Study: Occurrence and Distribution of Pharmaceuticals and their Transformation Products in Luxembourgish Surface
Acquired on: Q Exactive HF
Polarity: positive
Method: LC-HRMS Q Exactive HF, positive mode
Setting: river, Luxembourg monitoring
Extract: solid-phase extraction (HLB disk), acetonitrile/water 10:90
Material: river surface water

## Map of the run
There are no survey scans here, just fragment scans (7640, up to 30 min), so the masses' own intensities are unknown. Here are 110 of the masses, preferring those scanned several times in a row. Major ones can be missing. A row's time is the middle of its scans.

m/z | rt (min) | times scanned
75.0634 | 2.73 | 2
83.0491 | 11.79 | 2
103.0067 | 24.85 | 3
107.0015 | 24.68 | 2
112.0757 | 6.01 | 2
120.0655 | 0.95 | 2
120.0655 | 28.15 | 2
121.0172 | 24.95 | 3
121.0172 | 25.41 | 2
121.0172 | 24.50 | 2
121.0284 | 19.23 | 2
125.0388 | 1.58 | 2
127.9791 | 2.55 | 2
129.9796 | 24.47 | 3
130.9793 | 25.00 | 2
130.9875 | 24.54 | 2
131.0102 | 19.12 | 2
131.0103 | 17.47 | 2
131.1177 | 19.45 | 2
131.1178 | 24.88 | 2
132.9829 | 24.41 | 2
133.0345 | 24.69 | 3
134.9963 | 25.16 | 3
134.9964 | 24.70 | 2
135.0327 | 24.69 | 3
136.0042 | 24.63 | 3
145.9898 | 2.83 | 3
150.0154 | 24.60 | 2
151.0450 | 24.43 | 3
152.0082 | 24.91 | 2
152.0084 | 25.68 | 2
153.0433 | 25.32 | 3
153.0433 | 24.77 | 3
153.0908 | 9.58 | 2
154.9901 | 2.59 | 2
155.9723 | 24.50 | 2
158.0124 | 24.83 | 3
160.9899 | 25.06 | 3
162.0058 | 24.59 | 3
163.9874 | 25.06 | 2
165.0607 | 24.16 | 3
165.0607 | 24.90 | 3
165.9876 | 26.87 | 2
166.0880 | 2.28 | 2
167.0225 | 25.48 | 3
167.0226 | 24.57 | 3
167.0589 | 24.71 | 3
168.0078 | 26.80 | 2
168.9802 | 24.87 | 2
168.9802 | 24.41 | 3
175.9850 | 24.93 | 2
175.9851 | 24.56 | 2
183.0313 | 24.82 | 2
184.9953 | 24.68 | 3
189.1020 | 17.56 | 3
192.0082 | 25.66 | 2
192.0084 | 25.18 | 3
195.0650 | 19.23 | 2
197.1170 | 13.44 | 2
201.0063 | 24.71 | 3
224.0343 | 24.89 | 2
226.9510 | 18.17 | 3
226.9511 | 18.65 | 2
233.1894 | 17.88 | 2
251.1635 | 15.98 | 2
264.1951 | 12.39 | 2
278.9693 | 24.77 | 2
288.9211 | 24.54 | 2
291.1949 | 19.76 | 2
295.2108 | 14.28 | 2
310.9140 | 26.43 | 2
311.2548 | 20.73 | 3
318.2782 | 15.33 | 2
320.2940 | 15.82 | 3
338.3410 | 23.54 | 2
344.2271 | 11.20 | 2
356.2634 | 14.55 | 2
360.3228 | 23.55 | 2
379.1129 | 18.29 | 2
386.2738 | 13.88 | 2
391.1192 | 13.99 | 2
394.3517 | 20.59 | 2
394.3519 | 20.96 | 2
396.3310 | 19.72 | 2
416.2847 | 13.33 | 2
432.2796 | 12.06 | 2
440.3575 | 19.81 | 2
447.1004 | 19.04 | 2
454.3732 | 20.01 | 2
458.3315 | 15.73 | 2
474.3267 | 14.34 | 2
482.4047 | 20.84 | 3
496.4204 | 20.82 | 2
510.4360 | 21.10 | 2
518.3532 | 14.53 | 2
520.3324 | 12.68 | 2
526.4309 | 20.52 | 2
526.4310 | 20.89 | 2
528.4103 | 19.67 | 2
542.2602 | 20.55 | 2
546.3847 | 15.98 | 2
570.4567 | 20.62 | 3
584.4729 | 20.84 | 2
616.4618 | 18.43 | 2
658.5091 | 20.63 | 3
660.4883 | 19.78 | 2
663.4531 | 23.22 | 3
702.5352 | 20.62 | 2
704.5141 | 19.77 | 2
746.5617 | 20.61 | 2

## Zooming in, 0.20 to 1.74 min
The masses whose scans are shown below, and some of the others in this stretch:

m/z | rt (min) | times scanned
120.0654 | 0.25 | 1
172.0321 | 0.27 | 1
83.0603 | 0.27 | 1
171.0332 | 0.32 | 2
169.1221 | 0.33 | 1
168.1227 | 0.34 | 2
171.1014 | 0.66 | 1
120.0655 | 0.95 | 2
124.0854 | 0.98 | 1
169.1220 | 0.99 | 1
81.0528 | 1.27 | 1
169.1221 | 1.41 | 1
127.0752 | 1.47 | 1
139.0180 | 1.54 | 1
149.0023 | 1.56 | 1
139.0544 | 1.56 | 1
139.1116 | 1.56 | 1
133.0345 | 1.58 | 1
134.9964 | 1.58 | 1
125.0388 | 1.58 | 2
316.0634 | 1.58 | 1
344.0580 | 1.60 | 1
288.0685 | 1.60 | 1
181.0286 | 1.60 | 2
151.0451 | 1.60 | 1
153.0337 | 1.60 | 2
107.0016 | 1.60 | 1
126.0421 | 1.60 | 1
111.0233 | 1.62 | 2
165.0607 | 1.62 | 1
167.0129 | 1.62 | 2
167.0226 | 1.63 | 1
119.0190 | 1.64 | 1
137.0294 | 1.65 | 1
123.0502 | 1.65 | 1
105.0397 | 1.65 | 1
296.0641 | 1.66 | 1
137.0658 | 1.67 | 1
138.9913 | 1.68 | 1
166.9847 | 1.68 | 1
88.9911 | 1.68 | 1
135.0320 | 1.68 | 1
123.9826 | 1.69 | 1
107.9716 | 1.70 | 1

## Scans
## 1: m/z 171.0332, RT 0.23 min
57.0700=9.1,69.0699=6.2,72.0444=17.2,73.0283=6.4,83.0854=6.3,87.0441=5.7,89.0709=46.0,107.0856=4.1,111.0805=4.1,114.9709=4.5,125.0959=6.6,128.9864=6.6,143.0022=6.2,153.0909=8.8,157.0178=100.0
Likely calcium adduct ion: CaC6H11O3+.

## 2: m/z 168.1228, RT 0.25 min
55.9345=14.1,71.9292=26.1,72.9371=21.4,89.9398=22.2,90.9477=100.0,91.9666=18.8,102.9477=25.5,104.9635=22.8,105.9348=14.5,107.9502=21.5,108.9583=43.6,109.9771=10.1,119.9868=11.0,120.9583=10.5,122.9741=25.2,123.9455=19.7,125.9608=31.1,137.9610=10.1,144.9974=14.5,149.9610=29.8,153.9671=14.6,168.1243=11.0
Likely inorganic or metal-containing ion.

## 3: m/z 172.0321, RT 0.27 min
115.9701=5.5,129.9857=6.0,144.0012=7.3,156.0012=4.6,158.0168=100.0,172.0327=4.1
Likely metal adduct ion.

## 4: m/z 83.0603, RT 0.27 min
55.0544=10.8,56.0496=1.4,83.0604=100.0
Likely formula C4H6N2 ([M+H]+, ion C4H7N2+).

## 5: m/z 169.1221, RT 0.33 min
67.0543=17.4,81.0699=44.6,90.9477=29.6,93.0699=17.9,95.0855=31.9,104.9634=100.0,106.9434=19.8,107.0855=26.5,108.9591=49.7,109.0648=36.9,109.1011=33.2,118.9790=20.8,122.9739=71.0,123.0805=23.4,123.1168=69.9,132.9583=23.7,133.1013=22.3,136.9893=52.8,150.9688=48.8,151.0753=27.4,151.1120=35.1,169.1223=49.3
Likely formula C10H16O2 ([M+H]+, ion C10H17O2+).

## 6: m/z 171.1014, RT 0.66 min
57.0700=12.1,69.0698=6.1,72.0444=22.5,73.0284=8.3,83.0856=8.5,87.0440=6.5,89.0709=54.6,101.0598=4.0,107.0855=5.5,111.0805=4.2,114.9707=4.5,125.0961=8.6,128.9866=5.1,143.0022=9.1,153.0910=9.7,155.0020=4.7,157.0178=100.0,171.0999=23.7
Tentative composition C9H15O3+. This ion alone may not settle the call.

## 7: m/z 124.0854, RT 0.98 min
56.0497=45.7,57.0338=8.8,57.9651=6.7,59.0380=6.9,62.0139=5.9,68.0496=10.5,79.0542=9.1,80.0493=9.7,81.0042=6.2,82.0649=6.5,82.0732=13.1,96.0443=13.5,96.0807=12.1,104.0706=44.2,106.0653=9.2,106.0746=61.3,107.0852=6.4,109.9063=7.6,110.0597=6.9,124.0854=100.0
Precursor loses H2O to 106.0746. By mass alone: 96.0807 C6H10N+, 82.0649 C5H8N+, 80.0493 C5H6N+, 79.0542 C6H7+, 68.0496 C4H6N+, 56.0497 C3H6N+.

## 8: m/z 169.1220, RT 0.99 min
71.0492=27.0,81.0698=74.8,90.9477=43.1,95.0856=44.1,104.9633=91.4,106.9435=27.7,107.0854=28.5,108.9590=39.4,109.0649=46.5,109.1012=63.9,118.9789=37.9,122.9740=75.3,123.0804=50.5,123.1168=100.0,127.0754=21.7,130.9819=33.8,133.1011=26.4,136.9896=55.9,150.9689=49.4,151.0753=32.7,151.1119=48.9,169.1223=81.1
Likely formula C10H16O2 ([M+H]+, ion C10H17O2+).
Peak assignments: 169.1223 precursor | 151.1119 C10H15O+ | 133.1011 C10H13+ | 127.0754 C7H11O2+ | 123.1168 C9H15+ | 123.0804 C8H11O+ | 109.1012 C8H13+ | 109.0649 C7H9O+ | 107.0854 C8H11+ | 95.0856 C7H11+ | 81.0698 C6H9+ | 71.0492 C4H7O+

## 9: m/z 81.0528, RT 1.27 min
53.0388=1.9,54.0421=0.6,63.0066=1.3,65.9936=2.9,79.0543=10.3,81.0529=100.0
Tentative composition C5H6N+. What was isolated is the M+1 isotope of that ion.

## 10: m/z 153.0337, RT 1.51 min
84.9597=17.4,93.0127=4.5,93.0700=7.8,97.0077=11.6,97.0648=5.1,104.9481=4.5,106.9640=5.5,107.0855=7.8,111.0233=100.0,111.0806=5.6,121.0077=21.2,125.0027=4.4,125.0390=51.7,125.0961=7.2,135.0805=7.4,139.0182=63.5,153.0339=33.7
Tentative formulas, best first: C3H9N2O3S+ 0.13. Precursor loses CO to 125.0390, CH4O to 121.0077, C2H2O to 111.0233.

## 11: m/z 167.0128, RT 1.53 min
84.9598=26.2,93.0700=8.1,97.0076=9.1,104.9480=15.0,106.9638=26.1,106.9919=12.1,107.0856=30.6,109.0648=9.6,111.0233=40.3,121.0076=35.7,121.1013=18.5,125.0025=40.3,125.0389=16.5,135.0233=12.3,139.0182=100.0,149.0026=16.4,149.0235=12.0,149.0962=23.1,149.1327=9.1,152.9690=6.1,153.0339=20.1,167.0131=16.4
Likely calcium adduct ion: CaC5H7N2O2+.

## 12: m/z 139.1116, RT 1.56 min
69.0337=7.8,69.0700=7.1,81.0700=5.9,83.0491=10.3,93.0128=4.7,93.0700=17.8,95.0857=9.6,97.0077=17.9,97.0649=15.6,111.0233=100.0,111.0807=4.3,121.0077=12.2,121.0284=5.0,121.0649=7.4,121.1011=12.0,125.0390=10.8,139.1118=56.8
The ion is C9H15O+.

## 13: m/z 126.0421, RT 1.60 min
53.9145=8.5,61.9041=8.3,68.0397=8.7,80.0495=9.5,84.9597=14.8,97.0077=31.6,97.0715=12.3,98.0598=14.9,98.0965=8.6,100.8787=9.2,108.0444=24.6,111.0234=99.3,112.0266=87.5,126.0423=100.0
By mass alone: 80.0495 C5H6N+.

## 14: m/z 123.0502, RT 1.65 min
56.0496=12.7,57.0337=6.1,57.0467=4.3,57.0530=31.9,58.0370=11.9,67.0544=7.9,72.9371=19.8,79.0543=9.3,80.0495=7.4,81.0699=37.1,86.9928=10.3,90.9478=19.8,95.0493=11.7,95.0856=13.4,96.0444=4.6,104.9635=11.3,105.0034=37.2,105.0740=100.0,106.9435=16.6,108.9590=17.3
No annotation.

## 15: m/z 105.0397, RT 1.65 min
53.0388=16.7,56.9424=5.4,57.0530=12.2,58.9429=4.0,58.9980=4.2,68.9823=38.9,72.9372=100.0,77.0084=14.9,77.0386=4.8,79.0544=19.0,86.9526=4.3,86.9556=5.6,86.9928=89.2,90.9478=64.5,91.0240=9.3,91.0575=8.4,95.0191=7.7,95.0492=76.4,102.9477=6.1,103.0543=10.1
Precursor loses C2H4 to 77.0084.

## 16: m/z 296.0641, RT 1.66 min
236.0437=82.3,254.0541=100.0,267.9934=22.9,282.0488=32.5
Tentative formulas, best first: C13H11N3NaO4+ 0.12. Precursor loses C2H2O to 254.0541, C2H4O2 to 236.0437.

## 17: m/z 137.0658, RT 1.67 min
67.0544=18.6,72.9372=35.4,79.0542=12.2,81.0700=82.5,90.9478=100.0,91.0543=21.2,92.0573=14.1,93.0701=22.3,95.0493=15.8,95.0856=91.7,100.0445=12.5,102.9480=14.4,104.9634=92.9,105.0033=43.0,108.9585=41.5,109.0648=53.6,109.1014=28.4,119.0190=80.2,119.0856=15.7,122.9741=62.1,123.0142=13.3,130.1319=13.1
No confident match or formula.

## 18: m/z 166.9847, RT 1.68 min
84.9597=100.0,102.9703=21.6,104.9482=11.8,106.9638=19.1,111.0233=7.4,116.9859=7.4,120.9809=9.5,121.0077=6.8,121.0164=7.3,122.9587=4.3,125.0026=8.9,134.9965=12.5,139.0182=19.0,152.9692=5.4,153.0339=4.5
Likely inorganic or metal-containing ion.

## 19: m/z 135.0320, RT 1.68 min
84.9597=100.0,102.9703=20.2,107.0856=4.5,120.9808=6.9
Likely calcium adduct ion: CaC3H11O3+.

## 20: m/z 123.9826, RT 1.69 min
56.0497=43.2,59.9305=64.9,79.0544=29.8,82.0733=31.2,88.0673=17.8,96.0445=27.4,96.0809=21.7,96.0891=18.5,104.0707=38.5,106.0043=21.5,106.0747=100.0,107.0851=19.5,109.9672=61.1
Not annotated.

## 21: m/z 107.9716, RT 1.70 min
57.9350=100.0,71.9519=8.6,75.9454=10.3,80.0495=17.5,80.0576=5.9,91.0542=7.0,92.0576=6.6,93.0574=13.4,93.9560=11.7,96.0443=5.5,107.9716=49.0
Likely nickel adduct ion: NiCH6O2+.

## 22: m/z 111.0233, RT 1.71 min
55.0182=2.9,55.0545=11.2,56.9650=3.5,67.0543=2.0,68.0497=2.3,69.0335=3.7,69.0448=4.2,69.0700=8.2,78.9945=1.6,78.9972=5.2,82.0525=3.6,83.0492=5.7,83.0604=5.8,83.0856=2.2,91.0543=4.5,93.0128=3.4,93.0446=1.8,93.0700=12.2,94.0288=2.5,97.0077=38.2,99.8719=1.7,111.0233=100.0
Precursor loses CH4O to 78.9972.

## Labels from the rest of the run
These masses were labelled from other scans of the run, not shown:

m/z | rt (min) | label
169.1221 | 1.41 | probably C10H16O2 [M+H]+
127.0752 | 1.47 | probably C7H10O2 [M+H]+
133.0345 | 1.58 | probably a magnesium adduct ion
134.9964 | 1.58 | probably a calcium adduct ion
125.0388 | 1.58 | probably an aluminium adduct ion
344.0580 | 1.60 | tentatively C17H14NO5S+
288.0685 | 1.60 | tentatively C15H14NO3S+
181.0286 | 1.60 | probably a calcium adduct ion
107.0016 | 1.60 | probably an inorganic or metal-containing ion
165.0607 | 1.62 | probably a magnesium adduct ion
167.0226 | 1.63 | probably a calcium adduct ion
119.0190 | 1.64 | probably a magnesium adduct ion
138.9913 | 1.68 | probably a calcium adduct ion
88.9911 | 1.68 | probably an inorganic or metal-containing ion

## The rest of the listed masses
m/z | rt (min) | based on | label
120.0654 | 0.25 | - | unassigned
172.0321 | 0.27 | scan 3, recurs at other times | probably a metal adduct ion (perhaps background, or a peak's tail)
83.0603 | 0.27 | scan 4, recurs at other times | probably C4H6N2 [M+H]+ (perhaps background, or a peak's tail)
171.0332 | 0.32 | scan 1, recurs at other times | probably a calcium adduct ion (perhaps background, or a peak's tail)
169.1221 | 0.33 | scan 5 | probably C10H16O2 [M+H]+
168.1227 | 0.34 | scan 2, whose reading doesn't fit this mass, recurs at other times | unassigned (perhaps background, or a peak's tail)
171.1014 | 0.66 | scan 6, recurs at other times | tentatively C9H15O3+ (perhaps background, or a peak's tail)
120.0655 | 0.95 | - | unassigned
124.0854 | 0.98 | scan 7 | unassigned
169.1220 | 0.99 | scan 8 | probably C10H16O2 [M+H]+
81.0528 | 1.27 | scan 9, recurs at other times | perhaps an isotope peak of C5H6N+ (perhaps background, or a peak's tail)
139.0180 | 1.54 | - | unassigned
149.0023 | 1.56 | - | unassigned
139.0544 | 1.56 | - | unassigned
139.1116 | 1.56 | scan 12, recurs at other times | probably C9H15O+ (perhaps background, or a peak's tail)
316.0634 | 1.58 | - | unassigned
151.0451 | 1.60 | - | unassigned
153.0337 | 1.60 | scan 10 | unassigned
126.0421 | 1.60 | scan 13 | unassigned
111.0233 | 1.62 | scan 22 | unassigned
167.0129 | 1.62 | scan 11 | probably a calcium adduct ion
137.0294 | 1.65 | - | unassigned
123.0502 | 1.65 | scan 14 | unassigned
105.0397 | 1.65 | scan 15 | unassigned
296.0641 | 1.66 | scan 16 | unassigned
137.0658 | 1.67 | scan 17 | unassigned
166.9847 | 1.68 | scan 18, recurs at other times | probably an inorganic or metal-containing ion (perhaps background, or a peak's tail)
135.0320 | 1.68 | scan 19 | probably a calcium adduct ion
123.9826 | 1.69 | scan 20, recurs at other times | unassigned (perhaps background, or a peak's tail)
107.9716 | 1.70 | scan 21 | probably a nickel adduct ion